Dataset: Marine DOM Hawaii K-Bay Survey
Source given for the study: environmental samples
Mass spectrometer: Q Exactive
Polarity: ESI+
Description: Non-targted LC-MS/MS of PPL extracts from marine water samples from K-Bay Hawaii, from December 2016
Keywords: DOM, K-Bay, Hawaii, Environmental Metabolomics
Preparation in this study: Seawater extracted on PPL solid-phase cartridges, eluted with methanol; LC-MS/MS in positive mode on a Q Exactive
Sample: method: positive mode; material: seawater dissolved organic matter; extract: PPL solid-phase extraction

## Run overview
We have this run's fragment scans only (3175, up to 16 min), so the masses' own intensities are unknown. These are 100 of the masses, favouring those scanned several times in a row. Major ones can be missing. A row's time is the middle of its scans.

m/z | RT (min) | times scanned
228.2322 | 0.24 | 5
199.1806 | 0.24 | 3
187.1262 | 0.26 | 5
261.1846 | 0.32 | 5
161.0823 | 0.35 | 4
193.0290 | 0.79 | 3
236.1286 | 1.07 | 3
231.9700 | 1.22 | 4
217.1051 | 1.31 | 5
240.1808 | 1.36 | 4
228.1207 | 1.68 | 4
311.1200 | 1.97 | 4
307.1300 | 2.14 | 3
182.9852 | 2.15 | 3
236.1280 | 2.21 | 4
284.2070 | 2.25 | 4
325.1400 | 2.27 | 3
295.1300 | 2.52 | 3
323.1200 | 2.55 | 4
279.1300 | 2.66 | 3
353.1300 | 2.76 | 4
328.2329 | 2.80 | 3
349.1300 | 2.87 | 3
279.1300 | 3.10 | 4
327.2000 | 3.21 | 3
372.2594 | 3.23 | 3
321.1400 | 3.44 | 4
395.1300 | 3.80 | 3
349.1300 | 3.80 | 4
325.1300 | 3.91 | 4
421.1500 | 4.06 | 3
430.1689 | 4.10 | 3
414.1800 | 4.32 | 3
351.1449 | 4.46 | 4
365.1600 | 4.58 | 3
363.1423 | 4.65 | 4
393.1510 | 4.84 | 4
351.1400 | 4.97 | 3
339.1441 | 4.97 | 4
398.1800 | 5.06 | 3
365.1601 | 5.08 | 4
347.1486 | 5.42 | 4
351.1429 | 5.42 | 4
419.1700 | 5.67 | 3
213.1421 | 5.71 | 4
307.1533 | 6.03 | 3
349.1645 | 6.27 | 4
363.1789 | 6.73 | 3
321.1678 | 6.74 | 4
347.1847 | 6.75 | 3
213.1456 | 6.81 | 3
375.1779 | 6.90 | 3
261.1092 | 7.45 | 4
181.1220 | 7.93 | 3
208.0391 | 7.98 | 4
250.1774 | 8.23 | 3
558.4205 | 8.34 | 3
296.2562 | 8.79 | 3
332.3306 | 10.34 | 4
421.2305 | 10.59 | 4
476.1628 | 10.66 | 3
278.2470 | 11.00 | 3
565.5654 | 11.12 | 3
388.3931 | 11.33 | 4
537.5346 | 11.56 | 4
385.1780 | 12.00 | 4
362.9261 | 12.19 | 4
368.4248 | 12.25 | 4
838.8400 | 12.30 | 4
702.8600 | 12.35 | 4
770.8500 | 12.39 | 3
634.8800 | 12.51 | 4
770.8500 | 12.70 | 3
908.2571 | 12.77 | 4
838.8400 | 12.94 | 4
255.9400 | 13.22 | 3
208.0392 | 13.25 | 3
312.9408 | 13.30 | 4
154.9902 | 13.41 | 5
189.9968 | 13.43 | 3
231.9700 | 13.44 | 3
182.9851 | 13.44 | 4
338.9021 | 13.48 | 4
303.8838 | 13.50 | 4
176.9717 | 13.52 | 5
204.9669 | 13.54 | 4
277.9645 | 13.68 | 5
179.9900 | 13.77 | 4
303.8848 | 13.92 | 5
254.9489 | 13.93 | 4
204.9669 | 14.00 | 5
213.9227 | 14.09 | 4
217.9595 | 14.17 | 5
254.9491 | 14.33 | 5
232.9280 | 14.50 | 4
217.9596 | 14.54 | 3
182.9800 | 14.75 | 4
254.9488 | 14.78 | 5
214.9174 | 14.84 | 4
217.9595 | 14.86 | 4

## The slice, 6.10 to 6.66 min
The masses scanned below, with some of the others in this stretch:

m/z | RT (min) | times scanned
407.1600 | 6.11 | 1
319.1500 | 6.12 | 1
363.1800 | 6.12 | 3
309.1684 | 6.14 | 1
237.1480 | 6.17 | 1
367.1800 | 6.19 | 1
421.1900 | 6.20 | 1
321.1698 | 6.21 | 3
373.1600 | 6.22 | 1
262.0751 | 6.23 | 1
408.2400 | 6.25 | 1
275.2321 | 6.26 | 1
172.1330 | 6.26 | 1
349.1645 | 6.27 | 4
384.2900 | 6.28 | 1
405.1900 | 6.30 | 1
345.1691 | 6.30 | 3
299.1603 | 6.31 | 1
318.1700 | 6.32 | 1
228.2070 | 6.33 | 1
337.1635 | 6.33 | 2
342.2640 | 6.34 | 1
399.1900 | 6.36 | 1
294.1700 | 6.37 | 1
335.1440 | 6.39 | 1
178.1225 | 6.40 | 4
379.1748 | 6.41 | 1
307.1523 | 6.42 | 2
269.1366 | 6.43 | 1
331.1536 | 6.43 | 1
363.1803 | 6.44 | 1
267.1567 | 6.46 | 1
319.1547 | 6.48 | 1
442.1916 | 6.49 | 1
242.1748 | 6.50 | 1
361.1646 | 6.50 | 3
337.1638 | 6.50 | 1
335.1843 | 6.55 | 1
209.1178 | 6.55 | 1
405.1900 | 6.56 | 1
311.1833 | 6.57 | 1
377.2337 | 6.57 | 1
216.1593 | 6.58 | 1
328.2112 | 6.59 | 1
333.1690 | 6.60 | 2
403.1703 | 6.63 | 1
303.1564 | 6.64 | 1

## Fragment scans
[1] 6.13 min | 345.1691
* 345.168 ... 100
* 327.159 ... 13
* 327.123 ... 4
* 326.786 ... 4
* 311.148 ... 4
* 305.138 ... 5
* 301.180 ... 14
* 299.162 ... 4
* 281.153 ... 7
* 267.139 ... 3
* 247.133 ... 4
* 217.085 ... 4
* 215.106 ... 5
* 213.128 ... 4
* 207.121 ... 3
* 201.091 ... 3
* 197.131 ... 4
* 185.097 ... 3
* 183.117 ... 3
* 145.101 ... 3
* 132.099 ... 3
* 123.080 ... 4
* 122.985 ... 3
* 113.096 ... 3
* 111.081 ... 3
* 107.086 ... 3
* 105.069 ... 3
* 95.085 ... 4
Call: Composition C20H25O5+; not identified further.
Peak formulas, by exact mass: 345.168 C20H25O5+ (precursor) | 327.159 C20H23O4+ (loss of H2O) | 305.138 C17H21O5+ (loss of C3H4) | 301.180 C19H25O3+ (loss of CO2) | 281.153 C19H21O2+ (loss of CH2O2 + H2O) | 267.139 C18H19O2+ (loss of C2H6O3) | 247.133 C15H19O3+ (loss of C5H6O2) | 217.085 C13H13O3+ (loss of C7H12O2) | 215.106 C14H15O2+ (loss of C6H10O3) | 213.128 C15H17O+ (loss of C5H8O4) | 201.091 C13H13O2+ (loss of C7H12O3) | 185.097 C13H13O+ (loss of C7H12O4) | 183.117 C14H15+ (loss of C6H10O5) | 145.101 C11H13+ | 123.080 C8H11O+ | 113.096 C7H13O+ | 111.081 C7H11O+ | 107.086 C8H11+ | 105.069 C8H9+ | 95.085 C7H11+

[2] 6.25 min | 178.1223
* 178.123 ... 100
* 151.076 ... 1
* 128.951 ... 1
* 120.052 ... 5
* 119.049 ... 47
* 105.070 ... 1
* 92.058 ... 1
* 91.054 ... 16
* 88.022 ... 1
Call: Composition C11H16NO+; not identified further.
Peak formulas, by exact mass: 178.123 C11H16NO+ (precursor) | 119.049 C8H7O+ (loss of C3H9N) | 91.054 C7H7+ (loss of C4H9NO)

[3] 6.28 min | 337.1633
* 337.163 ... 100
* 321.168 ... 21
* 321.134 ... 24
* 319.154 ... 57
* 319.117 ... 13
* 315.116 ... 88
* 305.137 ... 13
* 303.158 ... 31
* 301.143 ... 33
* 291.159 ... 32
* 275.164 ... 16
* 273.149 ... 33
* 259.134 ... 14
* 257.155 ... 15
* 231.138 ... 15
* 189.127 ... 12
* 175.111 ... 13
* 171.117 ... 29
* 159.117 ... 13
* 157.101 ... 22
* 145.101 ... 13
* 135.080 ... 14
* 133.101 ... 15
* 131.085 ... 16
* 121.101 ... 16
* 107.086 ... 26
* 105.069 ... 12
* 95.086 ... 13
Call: Likely formula C18H24O6 ([M+H]+, ion C18H25O6+).
Candidates for C18H24O6 [M+H]+, with the chance of each: Dihydrotetrodecamycin, CC1OC(=O)C2=C1OC1C(O)C3(O)CCCCC3C(C)(C2=O)C1C, p=0.04 | CC(O)C1OC(=O)CC2C3(C)CCCC4(C)C(=O)OC(C43)C3OC132 (in silico), p=0.03 | CCCC1C2=C(CCC3=C(CC1CC)C(=O)OC3O)C(O)OC2=O, p=0.03 | not listed, p=0.90
Peak formulas, by exact mass: 337.163 C18H25O6+ (precursor) | 321.134 C17H21O6+ (loss of CH4) | 319.154 C18H23O5+ (loss of H2O) | 305.137 C17H21O5+ (loss of CH4O) | 301.143 C18H21O4+ (loss of 2 H2O) | 291.159 C17H23O4+ (loss of CH2O2) | 275.164 C17H23O3+ (loss of CH2O3) | 273.149 C17H21O3+ (loss of CH2O2 + H2O) | 259.134 C16H19O3+ (loss of C2H6O3) | 257.155 C17H21O2+ (loss of CH4O4) | 231.138 C15H19O2+ (loss of C3H6O4) | 189.127 C13H17O+ (loss of C5H8O5) | 175.111 C12H15O+ (loss of C6H10O5) | 171.117 C13H15+ (loss of C5H10O6) | 159.117 C12H15+ (loss of C6H10O6) | 157.101 C12H13+ (loss of C6H12O6) | 145.101 C11H13+ (loss of C7H12O6) | 135.080 C9H11O+ | 133.101 C10H13+ | 131.085 C10H11+ | 121.101 C9H13+ | 107.086 C8H11+ | 105.069 C8H9+ | 95.086 C7H11+

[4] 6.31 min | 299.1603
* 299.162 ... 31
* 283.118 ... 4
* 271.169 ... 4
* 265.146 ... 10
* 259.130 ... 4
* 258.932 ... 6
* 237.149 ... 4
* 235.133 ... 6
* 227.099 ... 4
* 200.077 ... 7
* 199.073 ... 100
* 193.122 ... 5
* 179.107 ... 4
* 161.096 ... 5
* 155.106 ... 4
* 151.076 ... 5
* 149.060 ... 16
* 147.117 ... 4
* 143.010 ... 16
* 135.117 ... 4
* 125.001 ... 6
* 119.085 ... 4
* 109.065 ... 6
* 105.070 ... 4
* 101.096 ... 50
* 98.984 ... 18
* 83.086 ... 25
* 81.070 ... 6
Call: [M+H]+ of C12H27O6P, probably Bis(2-butoxyethyl) hydrogen phosphate, CCCCOCCOP(=O)(O)OCCOCCCC. Likely class: Organic phosphoric acids and derivatives.
Candidates for C12H27O6P [M+H]+, with the chance of each: Bis(2-butoxyethyl) hydrogen phosphate, CCCCOCCOP(=O)(O)OCCOCCCC, p=0.75 | not listed, p=0.25
Peak formulas, by exact mass: 299.162 C12H28O6P+ (precursor) | 199.073 C6H16O5P+ from *OP(=O)(O)OCCOCCCC | 193.122 C12H17O2+ | 161.096 C11H13O+ | 151.076 C9H11O2+ | 149.060 C9H9O2+ | 143.010 C2H8O5P+ (loss of C10H20O) | 135.117 C10H15+ | 125.001 C2H6O4P+ (loss of C10H22O2) | 109.065 C7H9O+ | 101.096 C6H13O+ from *CCOCCCC | 98.984 H4O4P+ | 83.086 C6H11+ | 81.070 C6H9+

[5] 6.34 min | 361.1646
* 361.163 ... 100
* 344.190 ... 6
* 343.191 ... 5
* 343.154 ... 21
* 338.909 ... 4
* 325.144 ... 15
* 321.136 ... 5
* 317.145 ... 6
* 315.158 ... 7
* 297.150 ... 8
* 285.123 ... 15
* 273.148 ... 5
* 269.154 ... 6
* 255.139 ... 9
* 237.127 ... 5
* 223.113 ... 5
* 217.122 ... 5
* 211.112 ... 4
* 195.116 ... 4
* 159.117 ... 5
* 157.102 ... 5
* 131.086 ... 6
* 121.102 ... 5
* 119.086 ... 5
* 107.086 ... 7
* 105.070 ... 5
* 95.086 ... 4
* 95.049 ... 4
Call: Likely formula C20H24O6 ([M+H]+, ion C20H25O6+).
Candidates for C20H24O6 [M+H]+, with the chance of each: Triptolide, CC(C)C12OC1C1OC13C1(C)CCC4=C(COC4=O)C1CC1OC13C2O, p=0.44 | CC1=C(O)C(=O)C2C3(C)C(=O)C(O)=CC(C)C3CC3OC(=O)CC1C32C (in silico), p=0.03 | not listed, p=0.53
Peak formulas, by exact mass: 361.163 C20H25O6+ (precursor) | 343.154 C20H23O5+ (loss of H2O) | 325.144 C20H21O4+ (loss of 2 H2O) | 315.158 C19H23O4+ (loss of CH2O2) | 297.150 C19H21O3+ (loss of CH2O2 + H2O) | 273.148 C17H21O3+ (loss of C3H4O3) | 269.154 C18H21O2+ (loss of C2H4O4) | 255.139 C17H19O2+ (loss of C3H6O4) | 237.127 C17H17O+ (loss of C3H8O5) | 223.113 C16H15O+ (loss of C4H10O5) | 217.122 C14H17O2+ (loss of C6H8O4) | 211.112 C15H15O+ (loss of C5H10O5) | 195.116 C15H15+ (loss of C5H10O6) | 159.117 C12H15+ | 157.102 C12H13+ | 131.086 C10H11+ | 121.102 C9H13+ | 119.086 C9H11+ | 107.086 C8H11+ | 105.070 C8H9+ | 95.086 C7H11+ | 95.049 C6H7O+

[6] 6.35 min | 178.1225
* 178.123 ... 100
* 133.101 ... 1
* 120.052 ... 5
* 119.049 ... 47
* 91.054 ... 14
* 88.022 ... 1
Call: Composition C11H16NO+; not identified further.
Peak formulas, by exact mass: 178.123 C11H16NO+ (precursor) | 119.049 C8H7O+ (loss of C3H9N) | 91.054 C7H7+ (loss of C4H9NO)

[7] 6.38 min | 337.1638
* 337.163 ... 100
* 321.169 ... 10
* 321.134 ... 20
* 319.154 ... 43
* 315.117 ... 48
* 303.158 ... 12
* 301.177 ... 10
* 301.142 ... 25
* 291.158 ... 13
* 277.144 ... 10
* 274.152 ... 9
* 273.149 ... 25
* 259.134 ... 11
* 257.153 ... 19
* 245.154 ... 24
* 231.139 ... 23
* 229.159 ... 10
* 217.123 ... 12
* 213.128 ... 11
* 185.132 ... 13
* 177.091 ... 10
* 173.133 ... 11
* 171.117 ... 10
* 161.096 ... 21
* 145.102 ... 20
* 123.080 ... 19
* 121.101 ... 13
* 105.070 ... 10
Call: Likely formula C18H24O6 ([M+H]+, ion C18H25O6+).
Candidates for C18H24O6 [M+H]+, with the chance of each: Dihydrotetrodecamycin, CC1OC(=O)C2=C1OC1C(O)C3(O)CCCCC3C(C)(C2=O)C1C, p=0.04 | CC(O)C1OC(=O)CC2C3(C)CCCC4(C)C(=O)OC(C43)C3OC132 (in silico), p=0.03 | CCCC1C2=C(CCC3=C(CC1CC)C(=O)OC3O)C(O)OC2=O, p=0.03 | not listed, p=0.90
Peak formulas, by exact mass: 337.163 C18H25O6+ (precursor) | 321.134 C17H21O6+ (loss of CH4) | 319.154 C18H23O5+ (loss of H2O) | 301.142 C18H21O4+ (loss of 2 H2O) | 291.158 C17H23O4+ (loss of CH2O2) | 277.144 C16H21O4+ (loss of C2H4O2) | 273.149 C17H21O3+ (loss of CH2O2 + H2O) | 259.134 C16H19O3+ (loss of C2H6O3) | 257.153 C17H21O2+ (loss of CH4O4) | 245.154 C16H21O2+ (loss of C2H4O4) | 231.139 C15H19O2+ (loss of C3H6O4) | 229.159 C16H21O+ (loss of C2H4O5) | 217.123 C14H17O2+ (loss of C4H8O4) | 213.128 C15H17O+ (loss of C3H8O5) | 185.132 C14H17+ (loss of C4H8O6) | 177.091 C11H13O2+ (loss of C7H12O4) | 173.133 C13H17+ (loss of C5H8O6) | 171.117 C13H15+ (loss of C5H10O6) | 161.096 C11H13O+ (loss of C7H12O5) | 145.102 C11H13+ (loss of C7H12O6) | 123.080 C8H11O+ | 121.101 C9H13+ | 105.070 C8H9+

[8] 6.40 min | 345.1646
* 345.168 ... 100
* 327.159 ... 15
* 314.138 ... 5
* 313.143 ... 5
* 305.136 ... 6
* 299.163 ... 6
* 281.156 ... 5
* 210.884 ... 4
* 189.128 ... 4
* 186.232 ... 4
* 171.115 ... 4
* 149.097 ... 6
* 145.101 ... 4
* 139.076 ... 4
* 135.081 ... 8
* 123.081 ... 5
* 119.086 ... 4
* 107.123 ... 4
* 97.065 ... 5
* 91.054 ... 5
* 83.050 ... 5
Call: Likely formula C18H26O5 ([M+Na]+, ion C18H26NaO5+). This scan alone may not settle the call.
Candidates for C18H26O5 [M+Na]+, with the chance of each: Zeranol, CC1CCCC(O)CCCCCc2cc(O)cc(O)c2C(=O)O1, p=0.13 | not listed, p=0.87
Peak formulas, by exact mass: 345.168 C18H26NaO5+ (precursor) | 327.159 C18H24NaO4+ (loss of H2O) | 313.143 C17H22NaO4+ (loss of CH4O) | 305.136 C15H22NaO5+ (loss of C3H4) | 299.163 C17H24NaO3+ (loss of CH2O2) | 189.128 C13H17O+ (loss of C5H9NaO4) | 149.097 C10H13O+ (loss of C8H13NaO4) | 145.101 C11H13+ | 139.076 C8H11O2+ | 135.081 C9H11O+ | 123.081 C8H11O+ | 119.086 C9H11+ | 97.065 C6H9O+ | 91.054 C7H7+ | 83.050 C5H7O+

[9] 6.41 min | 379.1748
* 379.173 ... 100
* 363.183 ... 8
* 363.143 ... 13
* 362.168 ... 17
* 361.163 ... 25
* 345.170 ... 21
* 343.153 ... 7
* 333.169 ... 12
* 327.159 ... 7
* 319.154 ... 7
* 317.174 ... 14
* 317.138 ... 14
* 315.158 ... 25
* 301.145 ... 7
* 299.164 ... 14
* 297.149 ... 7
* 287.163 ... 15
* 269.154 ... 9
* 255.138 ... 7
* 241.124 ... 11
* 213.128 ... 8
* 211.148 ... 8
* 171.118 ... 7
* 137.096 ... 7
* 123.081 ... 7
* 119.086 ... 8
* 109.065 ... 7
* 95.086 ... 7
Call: Composition C20H27O7+; not identified further.
Peak formulas, by exact mass: 379.173 C20H27O7+ (precursor) | 363.143 C19H23O7+ (loss of CH4) | 361.163 C20H25O6+ (loss of H2O) | 343.153 C20H23O5+ (loss of 2 H2O) | 333.169 C19H25O5+ (loss of CH2O2) | 319.154 C18H23O5+ (loss of C2H4O2) | 317.174 C19H25O4+ (loss of CH2O3) | 317.138 C18H21O5+ (loss of C2H6O2) | 315.158 C19H23O4+ (loss of CH2O2 + H2O) | 301.145 C18H21O4+ (loss of C2H6O3) | 299.164 C19H23O3+ (loss of CH4O4) | 297.149 C19H21O3+ | 287.163 C18H23O3+ (loss of C2H4O4) | 269.154 C18H21O2+ (loss of C2H6O5) | 255.138 C17H19O2+ (loss of C3H8O5) | 213.128 C15H17O+ (loss of C5H10O6) | 211.148 C16H19+ (loss of C4H8O7) | 171.118 C13H15+ | 137.096 C9H13O+ | 123.081 C8H11O+ | 119.086 C9H11+ | 109.065 C7H9O+ | 95.086 C7H11+

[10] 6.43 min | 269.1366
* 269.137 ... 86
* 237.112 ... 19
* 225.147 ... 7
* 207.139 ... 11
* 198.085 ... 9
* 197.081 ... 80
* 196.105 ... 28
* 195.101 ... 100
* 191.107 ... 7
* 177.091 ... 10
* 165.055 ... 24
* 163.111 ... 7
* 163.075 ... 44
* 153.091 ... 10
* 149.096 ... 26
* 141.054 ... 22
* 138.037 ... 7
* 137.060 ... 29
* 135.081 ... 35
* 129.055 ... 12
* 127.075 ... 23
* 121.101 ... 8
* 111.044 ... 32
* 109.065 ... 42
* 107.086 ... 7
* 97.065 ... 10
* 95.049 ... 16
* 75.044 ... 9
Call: Composition C14H21O5+; not identified further.
Peak formulas, by exact mass: 269.137 C14H21O5+ (precursor) | 237.112 C13H17O4+ (loss of CH4O) | 225.147 C13H21O3+ (loss of CO2) | 207.139 C13H19O2+ (loss of CH2O3) | 197.081 C10H13O4+ (loss of C4H8O) | 195.101 C11H15O3+ (loss of C3H6O2) | 191.107 C12H15O2+ (loss of C2H6O3) | 177.091 C11H13O2+ (loss of C3H8O3) | 165.055 C9H9O3+ (loss of C5H12O2) | 163.111 C11H15O+ (loss of C3H6O4) | 163.075 C10H11O2+ (loss of C4H10O3) | 153.091 C9H13O2+ (loss of C5H8O3) | 149.096 C10H13O+ (loss of C4H8O4) | 141.054 C7H9O3+ (loss of C7H12O2) | 137.060 C8H9O2+ (loss of C6H12O3) | 135.081 C9H11O+ (loss of C5H10O4) | 129.055 C6H9O3+ (loss of C8H12O2) | 127.075 C7H11O2+ (loss of C7H10O3) | 121.101 C9H13+ (loss of C5H8O5) | 111.044 C6H7O2+ (loss of C8H14O3) | 109.065 C7H9O+ (loss of C7H12O4) | 107.086 C8H11+ (loss of C6H10O5) | 97.065 C6H9O+ (loss of C8H12O4) | 95.049 C6H7O+ (loss of C8H14O4) | 75.044 C3H7O2+ (loss of C11H14O3)

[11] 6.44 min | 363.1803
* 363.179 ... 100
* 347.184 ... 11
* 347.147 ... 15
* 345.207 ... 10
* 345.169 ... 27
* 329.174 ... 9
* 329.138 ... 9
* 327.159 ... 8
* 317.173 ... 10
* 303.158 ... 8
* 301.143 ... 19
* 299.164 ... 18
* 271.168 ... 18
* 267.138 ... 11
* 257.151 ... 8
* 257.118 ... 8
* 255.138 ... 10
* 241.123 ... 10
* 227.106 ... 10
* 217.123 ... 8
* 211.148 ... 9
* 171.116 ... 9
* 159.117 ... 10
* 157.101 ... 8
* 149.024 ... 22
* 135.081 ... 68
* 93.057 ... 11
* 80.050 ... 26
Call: Likely formula C20H26O6 ([M+H]+, ion C20H27O6+).
Candidates for C20H26O6 [M+H]+, with the chance of each: CC1CC2OC(=O)C3(C)C(=O)CCC(C)(C23)C12CCC1(COC(=O)C1)O2, p=0.04 | CC1=CC(=O)C(O)C2(C)C1CC1OC(=O)CC3C(C)C(O)C(=O)C2C13C, p=0.03 | CC1C(=O)C23CC1CCC2C12COC(=O)C1C(C)(C)C(O)CC2OC3=O, p=0.03 | not listed, p=0.90
Peak formulas, by exact mass: 363.179 C20H27O6+ (precursor) | 347.147 C19H23O6+ (loss of CH4) | 345.169 C20H25O5+ (loss of H2O) | 329.138 C19H21O5+ | 327.159 C20H23O4+ (loss of 2 H2O) | 317.173 C19H25O4+ (loss of CH2O2) | 303.158 C18H23O4+ (loss of C2H4O2) | 301.143 C18H21O4+ (loss of C2H6O2) | 299.164 C19H23O3+ (loss of CH2O2 + H2O) | 271.168 C18H23O2+ (loss of C2H4O4) | 267.138 C18H19O2+ | 257.118 C16H17O3+ (loss of C4H10O3) | 255.138 C17H19O2+ (loss of C3H8O4) | 241.123 C16H17O2+ (loss of C4H10O4) | 227.106 C15H15O2+ (loss of C5H12O4) | 217.123 C14H17O2+ (loss of C6H10O4) | 211.148 C16H19+ (loss of C4H8O6) | 171.116 C13H15+ (loss of C7H12O6) | 159.117 C12H15+ | 157.101 C12H13+ | 149.024 C8H5O3+ | 135.081 C9H11O+

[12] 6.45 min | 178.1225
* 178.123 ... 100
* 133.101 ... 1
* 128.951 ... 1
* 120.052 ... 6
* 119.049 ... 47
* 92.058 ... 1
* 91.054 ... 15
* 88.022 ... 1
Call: Composition C11H16NO+; not identified further.
Peak formulas, by exact mass: 178.123 C11H16NO+ (precursor) | 119.049 C8H7O+ (loss of C3H9N) | 91.054 C7H7+ (loss of C4H9NO)

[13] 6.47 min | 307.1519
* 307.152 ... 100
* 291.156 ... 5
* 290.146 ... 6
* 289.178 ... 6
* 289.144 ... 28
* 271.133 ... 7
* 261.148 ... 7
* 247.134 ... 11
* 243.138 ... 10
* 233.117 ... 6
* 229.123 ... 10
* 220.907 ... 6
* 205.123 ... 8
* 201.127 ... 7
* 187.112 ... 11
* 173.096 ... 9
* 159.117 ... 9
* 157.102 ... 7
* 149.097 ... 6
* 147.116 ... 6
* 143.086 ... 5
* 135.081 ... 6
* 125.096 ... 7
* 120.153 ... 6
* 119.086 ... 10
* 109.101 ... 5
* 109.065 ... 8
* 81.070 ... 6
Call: Tentative composition C17H23O5+.
Peak formulas, by exact mass: 307.152 C17H23O5+ (precursor) | 289.144 C17H21O4+ (loss of H2O) | 271.133 C17H19O3+ (loss of 2 H2O) | 261.148 C16H21O3+ (loss of CH2O2) | 247.134 C15H19O3+ (loss of C2H4O2) | 243.138 C16H19O2+ (loss of CH2O2 + H2O) | 233.117 C14H17O3+ (loss of C3H6O2) | 229.123 C15H17O2+ (loss of C2H6O3) | 205.123 C13H17O2+ (loss of C4H6O3) | 201.127 C14H17O+ (loss of C3H6O4) | 187.112 C13H15O+ (loss of C4H8O4) | 173.096 C12H13O+ (loss of C5H10O4) | 159.117 C12H15+ (loss of C5H8O5) | 157.102 C12H13+ (loss of C5H10O5) | 149.097 C10H13O+ (loss of C7H10O4) | 147.116 C11H15+ (loss of C6H8O5) | 143.086 C11H11+ (loss of C6H12O5) | 135.081 C9H11O+ (loss of C8H12O4) | 125.096 C8H13O+ (loss of C9H10O4) | 119.086 C9H11+ (loss of C8H12O5) | 109.101 C8H13+ (loss of C9H10O5) | 109.065 C7H9O+ (loss of C10H14O4) | 81.070 C6H9+

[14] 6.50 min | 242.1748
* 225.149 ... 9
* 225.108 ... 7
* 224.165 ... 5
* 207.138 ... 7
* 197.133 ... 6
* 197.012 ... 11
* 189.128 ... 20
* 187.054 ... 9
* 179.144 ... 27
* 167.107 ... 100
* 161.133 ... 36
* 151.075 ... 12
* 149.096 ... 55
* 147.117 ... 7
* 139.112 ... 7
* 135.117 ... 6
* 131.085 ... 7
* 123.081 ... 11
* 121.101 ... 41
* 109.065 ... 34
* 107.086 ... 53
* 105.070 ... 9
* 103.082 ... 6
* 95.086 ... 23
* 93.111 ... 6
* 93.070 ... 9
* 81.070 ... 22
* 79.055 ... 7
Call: Likely formula C13H20O3 ([M+NH4]+, ion C13H24NO3+).
Peak formulas, by exact mass: 225.149 C13H21O3+ (loss of NH3) | 224.165 C13H22NO2+ (loss of H2O) | 207.138 C13H19O2+ (loss of H2O + NH3) | 189.128 C13H17O+ (loss of 2 H2O + NH3) | 179.144 C12H19O+ (loss of CH5NO2) | 167.107 C10H15O2+ (loss of C3H9NO) | 161.133 C12H17+ | 149.096 C10H13O+ | 147.117 C11H15+ | 139.112 C9H15O+ (loss of C4H9NO2) | 135.117 C10H15+ (loss of C3H9NO3) | 131.085 C10H11+ | 123.081 C8H11O+ (loss of C5H13NO2) | 121.101 C9H13+ (loss of C4H11NO3) | 109.065 C7H9O+ (loss of C6H15NO2) | 107.086 C8H11+ (loss of C5H13NO3) | 105.070 C8H9+ | 95.086 C7H11+ (loss of C6H13NO3) | 93.070 C7H9+ (loss of C6H15NO3) | 81.070 C6H9+ (loss of C7H15NO3) | 79.055 C6H7+ (loss of C7H17NO3)

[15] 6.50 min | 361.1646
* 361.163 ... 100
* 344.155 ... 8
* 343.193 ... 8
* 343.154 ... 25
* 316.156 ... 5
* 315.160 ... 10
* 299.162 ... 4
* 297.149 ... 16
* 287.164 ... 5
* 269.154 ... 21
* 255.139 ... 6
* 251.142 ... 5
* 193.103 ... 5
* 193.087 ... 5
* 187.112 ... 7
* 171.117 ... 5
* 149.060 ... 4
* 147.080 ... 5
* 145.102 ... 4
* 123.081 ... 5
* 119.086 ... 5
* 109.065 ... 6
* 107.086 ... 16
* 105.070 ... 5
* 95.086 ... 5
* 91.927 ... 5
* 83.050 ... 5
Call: Composition C20H25O6+; not identified further.
Peak formulas, by exact mass: 361.163 C20H25O6+ (precursor) | 343.154 C20H23O5+ (loss of H2O) | 315.160 C19H23O4+ (loss of CH2O2) | 297.149 C19H21O3+ (loss of CH2O2 + H2O) | 287.164 C18H23O3+ (loss of C2H2O3) | 269.154 C18H21O2+ (loss of C2H4O4) | 255.139 C17H19O2+ (loss of C3H6O4) | 193.087 C11H13O3+ (loss of C9H12O3) | 187.112 C13H15O+ (loss of C7H10O5) | 171.117 C13H15+ (loss of C7H10O6) | 149.060 C9H9O2+ | 147.080 C10H11O+ | 145.102 C11H13+ | 123.081 C8H11O+ | 119.086 C9H11+ | 109.065 C7H9O+ | 107.086 C8H11+ | 105.070 C8H9+ | 95.086 C7H11+ | 83.050 C5H7O+

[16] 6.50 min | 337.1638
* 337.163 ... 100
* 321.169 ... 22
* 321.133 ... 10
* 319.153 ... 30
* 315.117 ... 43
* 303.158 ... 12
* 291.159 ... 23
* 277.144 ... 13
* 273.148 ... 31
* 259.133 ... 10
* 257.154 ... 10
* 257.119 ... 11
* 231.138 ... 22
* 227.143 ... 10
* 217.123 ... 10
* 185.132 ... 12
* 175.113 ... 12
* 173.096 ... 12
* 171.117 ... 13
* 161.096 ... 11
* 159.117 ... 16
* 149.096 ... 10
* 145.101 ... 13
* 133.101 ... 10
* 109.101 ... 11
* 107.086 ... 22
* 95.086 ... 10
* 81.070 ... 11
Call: Likely formula C18H24O6 ([M+H]+, ion C18H25O6+).
Candidates for C18H24O6 [M+H]+, with the chance of each: Dihydrotetrodecamycin, CC1OC(=O)C2=C1OC1C(O)C3(O)CCCCC3C(C)(C2=O)C1C, p=0.04 | CC(O)C1OC(=O)CC2C3(C)CCCC4(C)C(=O)OC(C43)C3OC132 (in silico), p=0.03 | CCCC1C2=C(CCC3=C(CC1CC)C(=O)OC3O)C(O)OC2=O, p=0.03 | not listed, p=0.90
Peak formulas, by exact mass: 337.163 C18H25O6+ (precursor) | 321.133 C17H21O6+ (loss of CH4) | 319.153 C18H23O5+ (loss of H2O) | 291.159 C17H23O4+ (loss of CH2O2) | 277.144 C16H21O4+ (loss of C2H4O2) | 273.148 C17H21O3+ (loss of CH2O2 + H2O) | 259.133 C16H19O3+ (loss of C2H6O3) | 257.154 C17H21O2+ (loss of CH4O4) | 231.138 C15H19O2+ (loss of C3H6O4) | 227.143 C16H19O+ (loss of C2H6O5) | 217.123 C14H17O2+ (loss of C4H8O4) | 185.132 C14H17+ (loss of C4H8O6) | 175.113 C12H15O+ (loss of C6H10O5) | 173.096 C12H13O+ (loss of C6H12O5) | 171.117 C13H15+ (loss of C5H10O6) | 161.096 C11H13O+ (loss of C7H12O5) | 159.117 C12H15+ (loss of C6H10O6) | 149.096 C10H13O+ (loss of C8H12O5) | 145.101 C11H13+ (loss of C7H12O6) | 133.101 C10H13+ | 109.101 C8H13+ | 107.086 C8H11+ | 95.086 C7H11+ | 81.070 C6H9+

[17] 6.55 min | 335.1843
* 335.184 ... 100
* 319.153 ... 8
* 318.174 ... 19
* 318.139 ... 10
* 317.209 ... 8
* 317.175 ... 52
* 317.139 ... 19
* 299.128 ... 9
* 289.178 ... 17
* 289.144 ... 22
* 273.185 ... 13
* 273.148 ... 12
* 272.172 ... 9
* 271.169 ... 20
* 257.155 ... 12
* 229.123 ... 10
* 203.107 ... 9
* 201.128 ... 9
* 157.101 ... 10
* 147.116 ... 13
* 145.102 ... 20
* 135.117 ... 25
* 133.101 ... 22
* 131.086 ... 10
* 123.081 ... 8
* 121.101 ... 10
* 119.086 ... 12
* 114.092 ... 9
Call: Composition C19H27O5+; not identified further.
Peak formulas, by exact mass: 335.184 C19H27O5+ (precursor) | 319.153 C18H23O5+ (loss of CH4) | 317.175 C19H25O4+ (loss of H2O) | 289.144 C17H21O4+ (loss of C2H6O) | 273.185 C18H25O2+ (loss of CH2O3) | 273.148 C17H21O3+ (loss of C2H6O2) | 271.169 C18H23O2+ (loss of CH2O2 + H2O) | 257.155 C17H21O2+ (loss of C2H6O3) | 229.123 C15H17O2+ (loss of C4H10O3) | 203.107 C13H15O2+ (loss of C6H12O3) | 201.128 C14H17O+ (loss of C5H10O4) | 157.101 C12H13+ (loss of C7H14O5) | 147.116 C11H15+ (loss of C8H12O5) | 145.102 C11H13+ (loss of C8H14O5) | 135.117 C10H15+ | 133.101 C10H13+ | 131.086 C10H11+ | 123.081 C8H11O+ | 121.101 C9H13+ | 119.086 C9H11+

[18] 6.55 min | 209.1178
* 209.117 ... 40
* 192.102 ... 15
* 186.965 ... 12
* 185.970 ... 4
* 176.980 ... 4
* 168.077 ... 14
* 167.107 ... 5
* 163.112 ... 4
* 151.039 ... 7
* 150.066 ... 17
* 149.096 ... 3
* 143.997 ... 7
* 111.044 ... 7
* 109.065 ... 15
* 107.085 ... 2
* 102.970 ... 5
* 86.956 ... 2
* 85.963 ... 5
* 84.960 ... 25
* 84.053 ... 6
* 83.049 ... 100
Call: Composition C12H17O3+; not identified further.
Peak formulas, by exact mass: 209.117 C12H17O3+ (precursor) | 167.107 C10H15O2+ (loss of C2H2O) | 163.112 C11H15O+ (loss of CH2O2) | 151.039 C8H7O3+ (loss of C4H10) | 111.044 C6H7O2+ (loss of C6H10O) | 109.065 C7H9O+ (loss of C5H8O2) | 83.049 C5H7O+ (loss of C7H10O2)

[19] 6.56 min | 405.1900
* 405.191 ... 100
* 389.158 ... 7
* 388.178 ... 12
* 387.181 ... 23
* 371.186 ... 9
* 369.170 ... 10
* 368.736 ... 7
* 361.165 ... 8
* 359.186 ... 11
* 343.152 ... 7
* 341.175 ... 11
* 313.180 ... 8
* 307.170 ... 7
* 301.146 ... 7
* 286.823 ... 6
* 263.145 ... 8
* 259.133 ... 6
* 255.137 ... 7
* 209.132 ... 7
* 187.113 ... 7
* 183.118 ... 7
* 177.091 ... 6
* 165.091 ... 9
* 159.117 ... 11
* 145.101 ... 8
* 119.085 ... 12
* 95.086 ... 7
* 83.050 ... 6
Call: Composition C22H29O7+; not identified further. This scan alone may not settle the call.
Peak formulas, by exact mass: 405.191 C22H29O7+ (precursor) | 389.158 C21H25O7+ (loss of CH4) | 387.181 C22H27O6+ (loss of H2O) | 369.170 C22H25O5+ (loss of 2 H2O) | 361.165 C20H25O6+ (loss of C2H4O) | 359.186 C21H27O5+ (loss of CH2O2) | 341.175 C21H25O4+ (loss of CH2O2 + H2O) | 313.180 C20H25O3+ (loss of C2H4O4) | 307.170 C21H23O2+ | 259.133 C16H19O3+ (loss of C6H10O4) | 255.137 C17H19O2+ (loss of C5H10O5) | 209.132 C16H17+ (loss of C6H12O7) | 187.113 C13H15O+ | 177.091 C11H13O2+ | 165.091 C10H13O2+ | 159.117 C12H15+ | 145.101 C11H13+ | 119.085 C9H11+ | 95.086 C7H11+ | 83.050 C5H7O+

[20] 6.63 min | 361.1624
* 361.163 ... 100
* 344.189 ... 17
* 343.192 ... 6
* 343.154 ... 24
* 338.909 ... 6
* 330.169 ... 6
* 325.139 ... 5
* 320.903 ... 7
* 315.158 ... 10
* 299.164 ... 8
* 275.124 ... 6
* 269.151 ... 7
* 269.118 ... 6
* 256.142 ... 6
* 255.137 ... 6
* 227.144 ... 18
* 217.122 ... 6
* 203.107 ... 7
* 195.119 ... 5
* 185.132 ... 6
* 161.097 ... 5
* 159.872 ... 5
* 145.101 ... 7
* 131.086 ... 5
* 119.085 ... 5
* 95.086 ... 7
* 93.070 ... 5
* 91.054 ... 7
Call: Tentative composition C20H25O6+.
Peak formulas, by exact mass: 361.163 C20H25O6+ (precursor) | 343.154 C20H23O5+ (loss of H2O) | 315.158 C19H23O4+ (loss of CH2O2) | 299.164 C19H23O3+ (loss of CH2O3) | 269.118 C17H17O3+ (loss of C3H8O3) | 255.137 C17H19O2+ (loss of C3H6O4) | 227.144 C16H19O+ (loss of C4H6O5) | 217.122 C14H17O2+ (loss of C6H8O4) | 203.107 C13H15O2+ (loss of C7H10O4) | 185.132 C14H17+ (loss of C6H8O6) | 161.097 C11H13O+ | 145.101 C11H13+ | 131.086 C10H11+ | 119.085 C9H11+ | 95.086 C7H11+ | 93.070 C7H9+ | 91.054 C7H7+

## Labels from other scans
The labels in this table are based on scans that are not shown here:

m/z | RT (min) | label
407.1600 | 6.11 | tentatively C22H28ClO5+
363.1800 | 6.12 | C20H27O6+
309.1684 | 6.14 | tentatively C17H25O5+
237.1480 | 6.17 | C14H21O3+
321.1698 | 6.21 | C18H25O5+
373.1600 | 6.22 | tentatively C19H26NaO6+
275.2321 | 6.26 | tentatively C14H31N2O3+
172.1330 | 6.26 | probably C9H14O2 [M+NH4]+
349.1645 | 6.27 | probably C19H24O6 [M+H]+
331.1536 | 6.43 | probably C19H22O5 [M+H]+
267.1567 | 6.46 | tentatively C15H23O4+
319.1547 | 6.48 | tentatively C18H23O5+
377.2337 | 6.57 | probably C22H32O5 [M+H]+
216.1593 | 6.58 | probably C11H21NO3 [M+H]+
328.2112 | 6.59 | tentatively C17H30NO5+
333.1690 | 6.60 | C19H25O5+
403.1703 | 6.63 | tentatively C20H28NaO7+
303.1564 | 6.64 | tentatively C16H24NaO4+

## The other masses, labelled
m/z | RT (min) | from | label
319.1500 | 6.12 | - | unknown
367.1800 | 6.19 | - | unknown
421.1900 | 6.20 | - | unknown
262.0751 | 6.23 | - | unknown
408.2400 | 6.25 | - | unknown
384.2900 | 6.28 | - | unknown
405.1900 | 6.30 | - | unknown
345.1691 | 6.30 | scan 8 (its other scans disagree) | probably C18H26O5 [M+Na]+
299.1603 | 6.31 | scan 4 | likely Bis(2-butoxyethyl) hydrogen phosphate, C12H27O6P [M+H]+, usually a lab contaminant
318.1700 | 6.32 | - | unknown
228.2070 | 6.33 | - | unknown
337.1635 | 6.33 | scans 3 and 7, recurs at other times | probably C18H24O6 [M+H]+ (perhaps background, or a peak's tail)
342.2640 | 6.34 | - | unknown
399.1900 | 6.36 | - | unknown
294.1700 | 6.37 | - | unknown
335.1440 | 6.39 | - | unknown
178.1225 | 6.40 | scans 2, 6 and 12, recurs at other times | C11H16NO+ (perhaps background, or a peak's tail)
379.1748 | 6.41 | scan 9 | C20H27O7+
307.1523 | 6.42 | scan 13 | tentatively C17H23O5+
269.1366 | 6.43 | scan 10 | C14H21O5+
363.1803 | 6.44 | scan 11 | probably C20H26O6 [M+H]+
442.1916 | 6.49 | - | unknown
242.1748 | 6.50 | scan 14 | probably C13H20O3 [M+NH4]+
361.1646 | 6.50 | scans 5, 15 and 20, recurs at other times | probably C20H24O6 [M+H]+ (perhaps background, or a peak's tail)
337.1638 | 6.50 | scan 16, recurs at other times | probably C18H24O6 [M+H]+ (perhaps background, or a peak's tail)
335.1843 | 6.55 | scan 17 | C19H27O5+
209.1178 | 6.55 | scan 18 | C12H17O3+
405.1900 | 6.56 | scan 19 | probably C22H29O7+
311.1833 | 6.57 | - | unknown